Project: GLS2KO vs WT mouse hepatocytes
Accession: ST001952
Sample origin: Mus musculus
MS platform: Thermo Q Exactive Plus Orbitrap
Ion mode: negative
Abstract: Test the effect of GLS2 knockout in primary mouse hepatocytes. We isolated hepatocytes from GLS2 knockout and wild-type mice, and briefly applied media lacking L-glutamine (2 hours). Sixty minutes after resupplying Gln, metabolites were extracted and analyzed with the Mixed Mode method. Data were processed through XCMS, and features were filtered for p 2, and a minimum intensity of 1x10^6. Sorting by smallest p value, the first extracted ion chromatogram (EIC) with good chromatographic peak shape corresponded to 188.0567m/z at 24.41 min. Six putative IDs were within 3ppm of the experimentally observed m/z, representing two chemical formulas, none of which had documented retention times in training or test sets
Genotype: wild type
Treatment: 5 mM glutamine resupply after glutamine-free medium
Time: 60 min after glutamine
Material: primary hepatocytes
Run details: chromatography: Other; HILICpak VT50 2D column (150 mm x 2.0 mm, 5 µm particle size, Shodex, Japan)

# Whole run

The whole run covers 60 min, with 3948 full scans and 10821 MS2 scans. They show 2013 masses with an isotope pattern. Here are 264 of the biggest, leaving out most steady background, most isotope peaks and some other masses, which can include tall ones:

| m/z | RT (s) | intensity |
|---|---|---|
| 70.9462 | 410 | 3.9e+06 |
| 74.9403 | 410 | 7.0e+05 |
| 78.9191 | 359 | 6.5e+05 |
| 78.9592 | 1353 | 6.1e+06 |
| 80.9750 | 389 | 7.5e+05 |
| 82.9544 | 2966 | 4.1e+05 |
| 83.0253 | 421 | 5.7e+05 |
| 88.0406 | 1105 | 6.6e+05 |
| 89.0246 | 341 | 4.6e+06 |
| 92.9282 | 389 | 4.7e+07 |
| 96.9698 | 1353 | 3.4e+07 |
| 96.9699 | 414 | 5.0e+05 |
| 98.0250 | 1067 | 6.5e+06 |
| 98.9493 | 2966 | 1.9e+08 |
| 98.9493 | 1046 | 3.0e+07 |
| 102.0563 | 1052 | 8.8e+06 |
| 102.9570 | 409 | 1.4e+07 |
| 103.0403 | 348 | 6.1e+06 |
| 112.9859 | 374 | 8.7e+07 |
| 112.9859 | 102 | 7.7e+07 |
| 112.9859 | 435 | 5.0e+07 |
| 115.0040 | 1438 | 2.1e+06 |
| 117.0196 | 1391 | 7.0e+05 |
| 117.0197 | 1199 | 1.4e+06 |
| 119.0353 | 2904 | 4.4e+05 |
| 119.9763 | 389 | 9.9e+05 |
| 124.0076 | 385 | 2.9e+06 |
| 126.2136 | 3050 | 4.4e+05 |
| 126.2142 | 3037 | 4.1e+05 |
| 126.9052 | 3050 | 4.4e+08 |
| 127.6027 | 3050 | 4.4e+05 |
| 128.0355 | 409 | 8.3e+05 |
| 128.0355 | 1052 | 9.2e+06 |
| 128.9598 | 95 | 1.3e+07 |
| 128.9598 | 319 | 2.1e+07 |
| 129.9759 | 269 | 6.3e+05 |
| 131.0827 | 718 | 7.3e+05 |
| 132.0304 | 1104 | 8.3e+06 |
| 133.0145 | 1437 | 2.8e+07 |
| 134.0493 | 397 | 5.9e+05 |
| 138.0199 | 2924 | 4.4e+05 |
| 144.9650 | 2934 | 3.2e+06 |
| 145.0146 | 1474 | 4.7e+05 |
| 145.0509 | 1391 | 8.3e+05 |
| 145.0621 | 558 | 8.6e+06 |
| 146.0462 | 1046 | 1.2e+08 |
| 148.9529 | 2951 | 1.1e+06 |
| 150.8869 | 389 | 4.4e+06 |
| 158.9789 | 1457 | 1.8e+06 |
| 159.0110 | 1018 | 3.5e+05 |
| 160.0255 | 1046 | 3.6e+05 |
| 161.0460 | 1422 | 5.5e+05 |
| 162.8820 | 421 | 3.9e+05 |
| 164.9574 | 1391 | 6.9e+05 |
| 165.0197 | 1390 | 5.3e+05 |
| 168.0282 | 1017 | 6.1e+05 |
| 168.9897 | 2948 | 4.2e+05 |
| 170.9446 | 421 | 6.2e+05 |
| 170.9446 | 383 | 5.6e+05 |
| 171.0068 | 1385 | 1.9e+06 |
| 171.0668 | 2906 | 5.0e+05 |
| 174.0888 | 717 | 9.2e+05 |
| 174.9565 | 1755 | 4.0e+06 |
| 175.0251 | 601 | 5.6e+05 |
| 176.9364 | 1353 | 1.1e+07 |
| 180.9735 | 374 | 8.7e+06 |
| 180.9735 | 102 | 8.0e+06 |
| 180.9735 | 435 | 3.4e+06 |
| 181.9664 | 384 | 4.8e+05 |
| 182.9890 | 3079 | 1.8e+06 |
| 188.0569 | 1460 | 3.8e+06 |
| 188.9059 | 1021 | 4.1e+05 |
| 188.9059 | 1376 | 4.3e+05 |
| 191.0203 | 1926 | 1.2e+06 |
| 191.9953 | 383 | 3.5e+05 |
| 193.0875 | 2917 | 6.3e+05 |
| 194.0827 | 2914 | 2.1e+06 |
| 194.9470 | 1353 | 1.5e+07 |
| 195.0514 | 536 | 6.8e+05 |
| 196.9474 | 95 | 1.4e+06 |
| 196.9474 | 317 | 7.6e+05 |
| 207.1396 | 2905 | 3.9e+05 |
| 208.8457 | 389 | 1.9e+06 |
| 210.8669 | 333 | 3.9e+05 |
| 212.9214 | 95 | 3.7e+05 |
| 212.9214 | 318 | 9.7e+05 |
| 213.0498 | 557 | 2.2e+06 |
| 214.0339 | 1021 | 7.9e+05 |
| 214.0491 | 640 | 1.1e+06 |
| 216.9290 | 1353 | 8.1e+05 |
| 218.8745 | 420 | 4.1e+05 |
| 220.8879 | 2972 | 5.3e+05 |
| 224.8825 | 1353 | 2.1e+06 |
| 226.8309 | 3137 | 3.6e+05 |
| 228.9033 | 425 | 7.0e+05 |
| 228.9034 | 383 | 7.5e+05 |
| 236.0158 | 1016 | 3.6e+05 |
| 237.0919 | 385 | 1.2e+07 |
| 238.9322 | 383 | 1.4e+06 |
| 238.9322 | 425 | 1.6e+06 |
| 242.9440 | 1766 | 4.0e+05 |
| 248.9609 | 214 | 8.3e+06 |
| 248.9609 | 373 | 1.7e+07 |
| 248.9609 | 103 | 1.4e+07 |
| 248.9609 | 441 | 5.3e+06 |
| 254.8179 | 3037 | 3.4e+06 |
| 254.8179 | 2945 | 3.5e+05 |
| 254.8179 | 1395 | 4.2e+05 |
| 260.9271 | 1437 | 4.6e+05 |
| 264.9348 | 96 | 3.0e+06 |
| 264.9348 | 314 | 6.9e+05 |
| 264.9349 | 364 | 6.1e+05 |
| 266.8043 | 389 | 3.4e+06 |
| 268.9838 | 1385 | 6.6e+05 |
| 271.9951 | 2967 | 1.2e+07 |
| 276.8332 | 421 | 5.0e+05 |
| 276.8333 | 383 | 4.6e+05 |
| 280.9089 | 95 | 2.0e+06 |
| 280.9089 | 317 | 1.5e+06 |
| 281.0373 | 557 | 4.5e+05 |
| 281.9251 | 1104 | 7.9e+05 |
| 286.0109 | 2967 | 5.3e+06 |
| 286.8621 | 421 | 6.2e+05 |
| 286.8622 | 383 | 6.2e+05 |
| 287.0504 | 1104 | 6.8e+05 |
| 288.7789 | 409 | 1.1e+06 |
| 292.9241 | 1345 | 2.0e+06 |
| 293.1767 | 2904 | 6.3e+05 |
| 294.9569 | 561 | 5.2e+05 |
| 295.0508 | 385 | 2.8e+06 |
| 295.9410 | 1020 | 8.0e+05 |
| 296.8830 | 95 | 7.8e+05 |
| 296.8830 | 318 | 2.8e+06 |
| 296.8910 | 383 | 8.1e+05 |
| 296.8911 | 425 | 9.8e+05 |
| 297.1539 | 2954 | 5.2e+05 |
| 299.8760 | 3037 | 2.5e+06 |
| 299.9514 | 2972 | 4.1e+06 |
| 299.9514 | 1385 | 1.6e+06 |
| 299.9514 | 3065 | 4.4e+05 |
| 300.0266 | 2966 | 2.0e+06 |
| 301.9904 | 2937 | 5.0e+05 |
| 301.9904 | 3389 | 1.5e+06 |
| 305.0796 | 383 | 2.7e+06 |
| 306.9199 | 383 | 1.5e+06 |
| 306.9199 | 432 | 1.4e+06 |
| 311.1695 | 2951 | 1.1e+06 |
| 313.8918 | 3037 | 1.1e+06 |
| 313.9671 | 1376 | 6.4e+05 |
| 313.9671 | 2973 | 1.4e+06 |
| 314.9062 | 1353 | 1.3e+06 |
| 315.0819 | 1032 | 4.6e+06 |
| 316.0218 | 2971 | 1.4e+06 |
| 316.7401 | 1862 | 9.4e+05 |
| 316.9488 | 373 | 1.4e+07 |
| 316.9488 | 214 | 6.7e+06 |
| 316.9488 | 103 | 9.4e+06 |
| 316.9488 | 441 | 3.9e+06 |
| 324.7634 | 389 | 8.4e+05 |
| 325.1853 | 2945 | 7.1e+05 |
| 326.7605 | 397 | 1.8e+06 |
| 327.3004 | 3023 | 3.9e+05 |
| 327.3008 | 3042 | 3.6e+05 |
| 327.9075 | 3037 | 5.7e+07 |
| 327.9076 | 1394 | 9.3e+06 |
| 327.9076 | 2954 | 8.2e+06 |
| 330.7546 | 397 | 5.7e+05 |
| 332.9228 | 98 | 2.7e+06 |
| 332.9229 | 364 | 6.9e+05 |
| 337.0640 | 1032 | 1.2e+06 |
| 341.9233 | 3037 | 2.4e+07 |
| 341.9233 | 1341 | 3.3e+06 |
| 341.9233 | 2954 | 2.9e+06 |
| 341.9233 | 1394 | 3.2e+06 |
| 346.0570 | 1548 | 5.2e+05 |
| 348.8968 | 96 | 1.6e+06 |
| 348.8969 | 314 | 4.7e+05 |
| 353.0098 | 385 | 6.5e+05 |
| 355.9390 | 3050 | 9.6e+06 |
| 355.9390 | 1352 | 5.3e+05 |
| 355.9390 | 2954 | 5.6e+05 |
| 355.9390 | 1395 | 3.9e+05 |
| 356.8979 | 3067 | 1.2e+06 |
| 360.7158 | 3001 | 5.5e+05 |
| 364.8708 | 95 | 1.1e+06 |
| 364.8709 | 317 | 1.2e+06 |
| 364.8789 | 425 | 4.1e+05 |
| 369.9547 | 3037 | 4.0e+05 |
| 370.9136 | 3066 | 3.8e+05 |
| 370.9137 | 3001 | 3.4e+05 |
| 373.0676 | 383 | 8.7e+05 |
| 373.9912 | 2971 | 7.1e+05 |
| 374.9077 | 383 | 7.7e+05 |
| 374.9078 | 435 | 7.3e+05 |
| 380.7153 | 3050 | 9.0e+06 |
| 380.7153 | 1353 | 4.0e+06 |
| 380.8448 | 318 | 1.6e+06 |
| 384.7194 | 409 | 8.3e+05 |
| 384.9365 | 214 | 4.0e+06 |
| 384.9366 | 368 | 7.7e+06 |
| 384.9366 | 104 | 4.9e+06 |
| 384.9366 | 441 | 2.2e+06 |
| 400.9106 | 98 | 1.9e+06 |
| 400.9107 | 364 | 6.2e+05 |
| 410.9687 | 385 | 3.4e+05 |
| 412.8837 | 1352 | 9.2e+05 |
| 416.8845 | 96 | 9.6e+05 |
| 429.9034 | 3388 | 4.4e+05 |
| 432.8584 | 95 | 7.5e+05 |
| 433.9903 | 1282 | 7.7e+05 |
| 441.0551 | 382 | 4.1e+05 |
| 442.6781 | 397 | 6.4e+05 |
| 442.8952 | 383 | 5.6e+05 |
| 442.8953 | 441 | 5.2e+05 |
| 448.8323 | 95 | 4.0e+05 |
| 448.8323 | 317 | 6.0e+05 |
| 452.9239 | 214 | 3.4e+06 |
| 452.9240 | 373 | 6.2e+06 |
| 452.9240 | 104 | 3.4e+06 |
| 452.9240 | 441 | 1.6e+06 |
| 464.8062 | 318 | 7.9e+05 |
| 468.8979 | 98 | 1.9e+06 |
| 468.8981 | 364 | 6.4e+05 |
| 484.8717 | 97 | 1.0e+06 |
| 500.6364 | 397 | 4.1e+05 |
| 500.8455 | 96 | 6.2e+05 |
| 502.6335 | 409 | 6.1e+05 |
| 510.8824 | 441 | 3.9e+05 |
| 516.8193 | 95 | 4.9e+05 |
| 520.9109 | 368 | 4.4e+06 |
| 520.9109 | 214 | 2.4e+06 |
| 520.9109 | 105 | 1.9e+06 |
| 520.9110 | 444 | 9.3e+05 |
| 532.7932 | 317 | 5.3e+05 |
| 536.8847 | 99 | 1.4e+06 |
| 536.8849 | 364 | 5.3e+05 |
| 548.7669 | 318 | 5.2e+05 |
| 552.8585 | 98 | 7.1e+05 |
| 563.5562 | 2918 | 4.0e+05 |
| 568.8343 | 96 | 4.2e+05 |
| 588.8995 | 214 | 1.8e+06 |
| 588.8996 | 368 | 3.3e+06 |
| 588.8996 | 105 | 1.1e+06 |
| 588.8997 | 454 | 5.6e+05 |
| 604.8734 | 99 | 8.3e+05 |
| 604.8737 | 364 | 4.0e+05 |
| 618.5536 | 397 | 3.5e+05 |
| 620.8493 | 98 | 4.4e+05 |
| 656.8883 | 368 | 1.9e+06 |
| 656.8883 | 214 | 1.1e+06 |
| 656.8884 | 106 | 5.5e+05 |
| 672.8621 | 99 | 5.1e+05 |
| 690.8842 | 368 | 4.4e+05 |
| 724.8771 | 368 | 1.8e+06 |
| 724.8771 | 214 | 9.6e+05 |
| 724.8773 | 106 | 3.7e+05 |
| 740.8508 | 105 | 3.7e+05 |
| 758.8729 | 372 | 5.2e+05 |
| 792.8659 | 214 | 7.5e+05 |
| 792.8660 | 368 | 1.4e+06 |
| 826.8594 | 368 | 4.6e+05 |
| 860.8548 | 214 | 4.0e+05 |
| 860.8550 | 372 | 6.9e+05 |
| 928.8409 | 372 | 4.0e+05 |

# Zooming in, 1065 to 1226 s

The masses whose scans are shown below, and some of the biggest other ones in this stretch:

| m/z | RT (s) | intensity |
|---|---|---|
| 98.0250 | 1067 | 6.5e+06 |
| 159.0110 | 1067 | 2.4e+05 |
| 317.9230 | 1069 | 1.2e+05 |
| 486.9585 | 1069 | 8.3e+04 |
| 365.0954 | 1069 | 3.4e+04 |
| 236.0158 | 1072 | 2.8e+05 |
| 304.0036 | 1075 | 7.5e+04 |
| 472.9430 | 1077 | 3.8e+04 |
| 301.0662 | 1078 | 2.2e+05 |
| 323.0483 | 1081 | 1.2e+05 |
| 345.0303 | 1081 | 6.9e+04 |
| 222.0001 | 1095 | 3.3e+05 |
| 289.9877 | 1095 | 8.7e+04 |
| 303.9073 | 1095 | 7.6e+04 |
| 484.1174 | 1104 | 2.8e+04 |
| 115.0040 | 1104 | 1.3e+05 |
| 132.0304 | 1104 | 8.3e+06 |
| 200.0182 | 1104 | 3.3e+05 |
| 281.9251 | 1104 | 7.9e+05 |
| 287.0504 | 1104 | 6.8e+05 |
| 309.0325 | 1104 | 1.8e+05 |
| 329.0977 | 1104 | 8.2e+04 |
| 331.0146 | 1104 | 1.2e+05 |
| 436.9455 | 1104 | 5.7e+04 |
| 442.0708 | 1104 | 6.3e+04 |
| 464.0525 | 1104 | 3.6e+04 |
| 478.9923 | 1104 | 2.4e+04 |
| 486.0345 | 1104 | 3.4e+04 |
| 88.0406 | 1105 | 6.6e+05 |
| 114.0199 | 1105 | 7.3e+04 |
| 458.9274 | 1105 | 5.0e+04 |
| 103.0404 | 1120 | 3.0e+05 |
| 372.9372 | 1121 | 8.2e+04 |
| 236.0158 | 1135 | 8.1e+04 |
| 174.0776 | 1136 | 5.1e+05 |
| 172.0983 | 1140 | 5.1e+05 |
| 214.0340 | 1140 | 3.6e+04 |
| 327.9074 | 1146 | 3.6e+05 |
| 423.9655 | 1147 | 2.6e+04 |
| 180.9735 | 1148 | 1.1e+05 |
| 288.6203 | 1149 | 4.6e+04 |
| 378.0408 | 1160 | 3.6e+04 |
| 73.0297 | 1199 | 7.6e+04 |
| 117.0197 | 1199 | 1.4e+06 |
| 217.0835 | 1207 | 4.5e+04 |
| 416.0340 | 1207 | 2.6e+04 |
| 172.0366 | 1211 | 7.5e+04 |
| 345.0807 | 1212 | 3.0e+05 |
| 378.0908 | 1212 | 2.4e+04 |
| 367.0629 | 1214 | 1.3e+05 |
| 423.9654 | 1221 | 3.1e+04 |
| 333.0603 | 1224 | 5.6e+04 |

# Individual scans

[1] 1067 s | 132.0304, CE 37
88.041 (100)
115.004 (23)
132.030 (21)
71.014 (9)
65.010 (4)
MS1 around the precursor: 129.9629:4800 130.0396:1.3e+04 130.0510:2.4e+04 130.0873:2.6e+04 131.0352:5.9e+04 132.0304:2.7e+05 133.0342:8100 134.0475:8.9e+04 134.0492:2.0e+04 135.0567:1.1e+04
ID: Likely Aspartic acid, NC(CC(=O)O)C(=O)O or a close isomer (C4H7NO4, [M-H]-).
Assigned peaks: m/z 132.030 precursor; m/z 115.004 C4H3O4- (loss of NH3); m/z 88.041 C3H6NO2- (loss of CO2); m/z 71.014 C3H3O2- (loss of CH3NO2)
Possible structures for C4H7NO4 [M-H]- (probability): Aspartic acid, NC(CC(=O)O)C(=O)O 0.27; none of these 0.73

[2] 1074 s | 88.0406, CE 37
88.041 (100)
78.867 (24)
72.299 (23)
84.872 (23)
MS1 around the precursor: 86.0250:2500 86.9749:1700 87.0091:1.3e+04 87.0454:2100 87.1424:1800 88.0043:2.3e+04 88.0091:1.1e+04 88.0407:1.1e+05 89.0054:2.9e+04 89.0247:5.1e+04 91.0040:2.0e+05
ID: Comes out with scan 1, whose fragments include this mass, so it may be a piece broken off in the ion source. From this scan alone: Ion formula probably C3H6NO2-. May be an in-source fragment.

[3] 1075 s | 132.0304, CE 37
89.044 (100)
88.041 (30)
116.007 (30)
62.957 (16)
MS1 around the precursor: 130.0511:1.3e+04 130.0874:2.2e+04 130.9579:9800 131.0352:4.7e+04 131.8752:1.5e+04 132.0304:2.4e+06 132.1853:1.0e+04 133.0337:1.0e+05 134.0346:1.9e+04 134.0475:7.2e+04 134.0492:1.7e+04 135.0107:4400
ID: Likely formula C4H7NO4 ([M-H]-, ion C4H6NO4-). Some main peaks are unassigned, so the spectrum may be mixed.

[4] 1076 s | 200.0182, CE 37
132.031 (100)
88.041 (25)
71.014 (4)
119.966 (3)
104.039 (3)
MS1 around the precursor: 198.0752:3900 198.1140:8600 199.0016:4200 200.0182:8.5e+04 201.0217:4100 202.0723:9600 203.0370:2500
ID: Comes out with scan 1, and together they fit one molecule, C4H7NO4, as [M-H]- there and [M-H+HCOONa]- here. So this ion is probably C5H7NNaO6-.
Assigned peaks: m/z 132.031 C4H6NO4- (loss of CHNaO2); m/z 88.041 C3H6NO2-

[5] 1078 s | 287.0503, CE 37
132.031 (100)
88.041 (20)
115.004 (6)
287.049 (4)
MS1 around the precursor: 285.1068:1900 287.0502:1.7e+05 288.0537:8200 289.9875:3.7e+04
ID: Appears at about the same time as scan 1, and the two masses fit one molecule, C4H7NO4, as [M-H]- there and [2M+Na-2H]- here. From this scan alone: Formula: undetermined. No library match.

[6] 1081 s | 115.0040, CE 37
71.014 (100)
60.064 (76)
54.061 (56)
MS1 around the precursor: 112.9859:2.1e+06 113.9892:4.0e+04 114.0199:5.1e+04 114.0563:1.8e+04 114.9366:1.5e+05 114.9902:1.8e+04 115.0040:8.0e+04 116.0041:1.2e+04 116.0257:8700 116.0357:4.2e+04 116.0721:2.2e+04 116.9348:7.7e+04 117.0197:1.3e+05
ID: Ion formula C4H3O4-; adduct and structure open. The spectrum may be mixed.

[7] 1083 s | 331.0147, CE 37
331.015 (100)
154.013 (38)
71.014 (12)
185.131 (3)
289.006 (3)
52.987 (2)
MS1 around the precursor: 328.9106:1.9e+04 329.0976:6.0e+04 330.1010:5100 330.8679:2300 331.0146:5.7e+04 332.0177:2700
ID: Candidate ion formulas, none certain: C12H13O7P2-, score 0.45. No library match.

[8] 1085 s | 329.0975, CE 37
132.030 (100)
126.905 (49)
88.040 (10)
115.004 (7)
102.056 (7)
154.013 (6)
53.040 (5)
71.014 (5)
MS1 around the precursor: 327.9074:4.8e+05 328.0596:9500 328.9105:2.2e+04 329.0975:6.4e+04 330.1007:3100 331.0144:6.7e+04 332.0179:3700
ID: Formula: undetermined. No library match.

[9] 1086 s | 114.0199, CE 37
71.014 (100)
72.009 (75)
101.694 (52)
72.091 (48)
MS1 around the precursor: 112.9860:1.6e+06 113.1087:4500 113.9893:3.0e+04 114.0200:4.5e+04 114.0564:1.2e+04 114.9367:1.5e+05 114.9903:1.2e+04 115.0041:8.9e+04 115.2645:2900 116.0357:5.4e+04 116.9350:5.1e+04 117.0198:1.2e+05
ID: Likely formula C4H5NO3 ([M-H]-, ion C4H4NO3-).
Assigned peaks: m/z 72.009 C2H2NO2- (loss of C2H2O); m/z 71.014 C3H3O2- (loss of HNCO)
Possible structures for C4H5NO3 [M-H]- (probability): 4-oxoazetidine-2-carboxylic acid, O=C1CC(C(=O)O)N1 0.43; N-Hydroxysuccinimide, O=C1CCC(=O)N1O 0.20; 4-hydroxy-4H-oxazin-3-one, O=C1NOC=CC1O 0.04; none of these 0.33

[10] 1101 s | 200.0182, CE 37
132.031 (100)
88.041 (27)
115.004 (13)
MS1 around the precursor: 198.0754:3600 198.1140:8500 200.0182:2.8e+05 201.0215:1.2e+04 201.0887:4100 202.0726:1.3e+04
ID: This mass peaks at the same time as that of scan 1, and the two masses fit one molecule, C4H7NO4, as [M-H]- there and [M-H+HCOONa]- here. That would make the ion C5H7NNaO6-.
Assigned peaks: m/z 132.031 C4H6NO4- (loss of CHNaO2); m/z 115.004 C4H3O4- (loss of CH4NNaO2); m/z 88.041 C3H6NO2-

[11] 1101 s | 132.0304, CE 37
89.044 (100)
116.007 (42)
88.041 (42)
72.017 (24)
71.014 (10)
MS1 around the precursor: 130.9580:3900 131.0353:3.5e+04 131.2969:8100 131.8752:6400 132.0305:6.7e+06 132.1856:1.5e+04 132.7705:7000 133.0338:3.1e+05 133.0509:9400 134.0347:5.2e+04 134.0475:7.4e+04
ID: Ion formula C4H6NO4-; adduct and structure open. Some main peaks are unassigned, so the spectrum may be mixed.

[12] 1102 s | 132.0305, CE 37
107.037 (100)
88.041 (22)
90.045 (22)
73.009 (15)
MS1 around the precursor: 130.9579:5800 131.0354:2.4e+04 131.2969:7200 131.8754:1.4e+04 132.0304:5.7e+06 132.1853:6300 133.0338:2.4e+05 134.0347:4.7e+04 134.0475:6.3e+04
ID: Likely formula C4H7NO4 ([M-H]-, ion C4H6NO4-). Some main peaks are unassigned, so the spectrum may be mixed.

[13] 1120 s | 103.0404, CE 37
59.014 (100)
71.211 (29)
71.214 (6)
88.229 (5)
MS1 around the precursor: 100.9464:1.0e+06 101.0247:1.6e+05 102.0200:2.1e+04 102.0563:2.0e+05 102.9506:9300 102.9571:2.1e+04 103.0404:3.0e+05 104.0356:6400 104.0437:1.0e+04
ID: Ion formula C4H7O3-; adduct and structure open. This scan alone may not settle the call.
Assigned peaks: m/z 59.014 C2H3O2- (loss of C2H4O)

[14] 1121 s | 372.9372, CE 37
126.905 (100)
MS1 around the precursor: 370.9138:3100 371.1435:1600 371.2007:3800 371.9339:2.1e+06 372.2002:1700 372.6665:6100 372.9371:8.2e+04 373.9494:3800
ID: Likely inorganic or metal-containing ion.

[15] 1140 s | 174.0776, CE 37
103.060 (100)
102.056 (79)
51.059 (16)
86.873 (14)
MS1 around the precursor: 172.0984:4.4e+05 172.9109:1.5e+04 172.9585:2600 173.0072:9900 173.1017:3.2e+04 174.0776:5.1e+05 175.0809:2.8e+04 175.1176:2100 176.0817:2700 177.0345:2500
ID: Likely formula C7H13NO4 ([M-H]-, ion C7H12NO4-). Some main peaks are unassigned, so the spectrum may be mixed.

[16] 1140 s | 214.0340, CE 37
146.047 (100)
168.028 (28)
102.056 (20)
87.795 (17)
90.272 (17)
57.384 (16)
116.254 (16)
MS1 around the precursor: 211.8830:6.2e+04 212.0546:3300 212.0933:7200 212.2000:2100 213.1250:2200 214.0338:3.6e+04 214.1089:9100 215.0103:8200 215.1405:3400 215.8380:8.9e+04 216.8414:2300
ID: Ion formula C6H9NNaO6-; adduct and structure open. Another ion of the same compound would help confirm this.
Assigned peaks: m/z 168.028 C5H7NNaO4- (loss of CH2O2); m/z 146.047 C5H8NO4- (loss of CHNaO2); m/z 102.056 C4H8NO2-

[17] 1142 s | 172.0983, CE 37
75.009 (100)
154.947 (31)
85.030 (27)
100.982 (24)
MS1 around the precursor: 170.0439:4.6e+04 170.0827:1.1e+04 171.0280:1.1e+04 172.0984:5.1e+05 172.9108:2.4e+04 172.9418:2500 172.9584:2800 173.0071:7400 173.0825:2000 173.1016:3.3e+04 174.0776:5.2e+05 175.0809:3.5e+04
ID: Likely formula C8H15NO3 ([M-H]-, ion C8H14NO3-).
Assigned peaks: m/z 85.030 C4H5O2- (loss of C4H9NO); m/z 75.009 C2H3O3- (loss of C6H11N)

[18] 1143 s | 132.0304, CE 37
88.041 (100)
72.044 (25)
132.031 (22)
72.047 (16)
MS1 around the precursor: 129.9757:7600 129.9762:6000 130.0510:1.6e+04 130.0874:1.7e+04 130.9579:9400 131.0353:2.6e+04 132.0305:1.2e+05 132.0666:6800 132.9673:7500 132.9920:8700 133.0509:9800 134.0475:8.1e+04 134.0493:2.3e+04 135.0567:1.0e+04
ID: Likely formula C4H7NO4 ([M-H]-, ion C4H6NO4-).
Assigned peaks: m/z 132.031 precursor; m/z 88.041 C3H6NO2- (loss of CO2)
Possible structures for C4H7NO4 [M-H]- (probability): Aspartic acid, NC(CC(=O)O)C(=O)O 0.36; Iminodiacetic acid, O=C(O)CNCC(=O)O 0.09; none of these 0.55

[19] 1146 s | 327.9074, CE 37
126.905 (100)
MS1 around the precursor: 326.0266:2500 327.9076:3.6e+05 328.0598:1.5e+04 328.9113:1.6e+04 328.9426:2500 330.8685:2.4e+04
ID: Likely inorganic or metal-containing ion.

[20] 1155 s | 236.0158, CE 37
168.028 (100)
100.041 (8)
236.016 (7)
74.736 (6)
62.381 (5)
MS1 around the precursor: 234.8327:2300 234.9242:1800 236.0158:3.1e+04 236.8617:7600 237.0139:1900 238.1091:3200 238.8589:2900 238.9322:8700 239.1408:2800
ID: Likely salt cluster ion: C6H8NO6Na2-.

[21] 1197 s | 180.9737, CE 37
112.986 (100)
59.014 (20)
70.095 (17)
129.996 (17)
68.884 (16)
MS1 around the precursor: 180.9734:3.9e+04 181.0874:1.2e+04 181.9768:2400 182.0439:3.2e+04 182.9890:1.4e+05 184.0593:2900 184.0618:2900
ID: Likely salt cluster ion: C3HO4F3Na-. This scan alone may not settle the call.

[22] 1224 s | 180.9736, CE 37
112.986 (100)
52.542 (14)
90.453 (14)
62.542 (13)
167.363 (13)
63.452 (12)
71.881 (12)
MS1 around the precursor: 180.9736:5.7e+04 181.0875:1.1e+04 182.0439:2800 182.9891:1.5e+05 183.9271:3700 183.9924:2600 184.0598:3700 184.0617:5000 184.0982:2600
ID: Likely salt cluster ion: C3H3O6Na2-. This scan alone may not settle the call.

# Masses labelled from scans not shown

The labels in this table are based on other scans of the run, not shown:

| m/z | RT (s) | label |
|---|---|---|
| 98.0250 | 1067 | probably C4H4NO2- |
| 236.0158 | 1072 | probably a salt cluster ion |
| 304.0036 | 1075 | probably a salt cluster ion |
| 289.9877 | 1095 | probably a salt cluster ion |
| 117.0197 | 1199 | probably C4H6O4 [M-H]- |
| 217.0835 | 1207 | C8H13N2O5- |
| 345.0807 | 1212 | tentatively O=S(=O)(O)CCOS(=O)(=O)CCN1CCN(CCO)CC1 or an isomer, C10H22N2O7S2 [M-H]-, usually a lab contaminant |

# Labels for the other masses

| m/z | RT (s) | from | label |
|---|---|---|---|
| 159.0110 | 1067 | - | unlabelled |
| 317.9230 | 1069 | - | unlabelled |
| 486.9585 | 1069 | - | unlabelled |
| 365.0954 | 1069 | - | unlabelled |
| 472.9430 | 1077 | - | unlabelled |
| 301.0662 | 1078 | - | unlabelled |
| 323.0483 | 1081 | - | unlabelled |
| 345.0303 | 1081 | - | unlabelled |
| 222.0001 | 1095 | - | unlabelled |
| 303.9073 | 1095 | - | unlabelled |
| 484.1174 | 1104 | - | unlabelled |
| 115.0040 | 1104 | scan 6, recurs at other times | probably C4H3O4- (the spectrum may be mixed) (perhaps background, or a peak's tail) |
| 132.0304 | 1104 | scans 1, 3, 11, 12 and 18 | likely Aspartic acid or an isomer, C4H7NO4 [M-H]- |
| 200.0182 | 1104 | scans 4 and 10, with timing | probably [M-H+HCOONa]- of the molecule that gives 132.0304 (likely Aspartic acid or an isomer) |
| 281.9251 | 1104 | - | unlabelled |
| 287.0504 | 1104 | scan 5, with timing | probably [2M+Na-2H]- of the molecule that gives 132.0304 (likely Aspartic acid or an isomer) |
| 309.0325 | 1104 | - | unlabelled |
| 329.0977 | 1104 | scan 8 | unlabelled |
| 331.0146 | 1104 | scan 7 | unlabelled |
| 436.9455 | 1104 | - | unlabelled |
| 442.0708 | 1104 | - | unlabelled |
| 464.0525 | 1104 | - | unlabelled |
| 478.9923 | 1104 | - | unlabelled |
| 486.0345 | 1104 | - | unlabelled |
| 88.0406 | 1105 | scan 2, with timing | C3H6NO2-, probably an in-source fragment of the molecule that gives 132.0304 (likely Aspartic acid or an isomer) |
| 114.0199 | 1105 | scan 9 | probably C4H5NO3 [M-H]- |
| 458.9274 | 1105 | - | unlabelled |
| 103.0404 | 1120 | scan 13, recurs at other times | probably C4H7O3- (perhaps background, or a peak's tail) |
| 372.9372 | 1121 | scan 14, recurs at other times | probably an inorganic or metal-containing ion (perhaps background, or a peak's tail) |
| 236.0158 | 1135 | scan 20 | probably a salt cluster ion |
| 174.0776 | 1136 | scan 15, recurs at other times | probably C7H13NO4 [M-H]- (the spectrum may be mixed) (perhaps background, or a peak's tail) |
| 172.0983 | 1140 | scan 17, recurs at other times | probably C8H15NO3 [M-H]- (perhaps background, or a peak's tail) |
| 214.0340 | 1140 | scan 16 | probably C6H9NNaO6- |
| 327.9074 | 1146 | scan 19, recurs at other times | probably an inorganic or metal-containing ion (perhaps background, or a peak's tail) |
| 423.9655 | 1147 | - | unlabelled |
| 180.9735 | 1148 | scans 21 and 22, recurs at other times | probably a salt cluster ion (perhaps background, or a peak's tail) |
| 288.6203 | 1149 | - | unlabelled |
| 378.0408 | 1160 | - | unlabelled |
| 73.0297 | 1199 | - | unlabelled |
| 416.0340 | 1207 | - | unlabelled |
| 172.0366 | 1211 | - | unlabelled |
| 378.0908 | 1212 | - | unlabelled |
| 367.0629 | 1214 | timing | probably [M+Na-2H]- of the molecule that gives 345.0807 (tentatively O=S(=O)(O)CCOS(=O)(=O)CCN1CCN(CCO)CC1 or an isomer), usually a lab contaminant |
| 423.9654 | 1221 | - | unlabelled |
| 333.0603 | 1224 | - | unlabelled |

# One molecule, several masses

- At 1104 s, 4 masses probably come from one molecule, likely Aspartic acid or an isomer (C4H7NO4): 132.0304 [M-H]-, 200.0182 [M-H+HCOONa]-, 287.0504 [2M+Na-2H]- and 88.0406 fragment.
- At 1212 s, 2 masses probably come from one molecule, tentatively O=S(=O)(O)CCOS(=O)(=O)CCN1CCN(CCO)CC1 or an isomer (C10H22N2O7S2), usually a lab contaminant: 345.0807 [M-H]- and 367.0629 [M+Na-2H]-.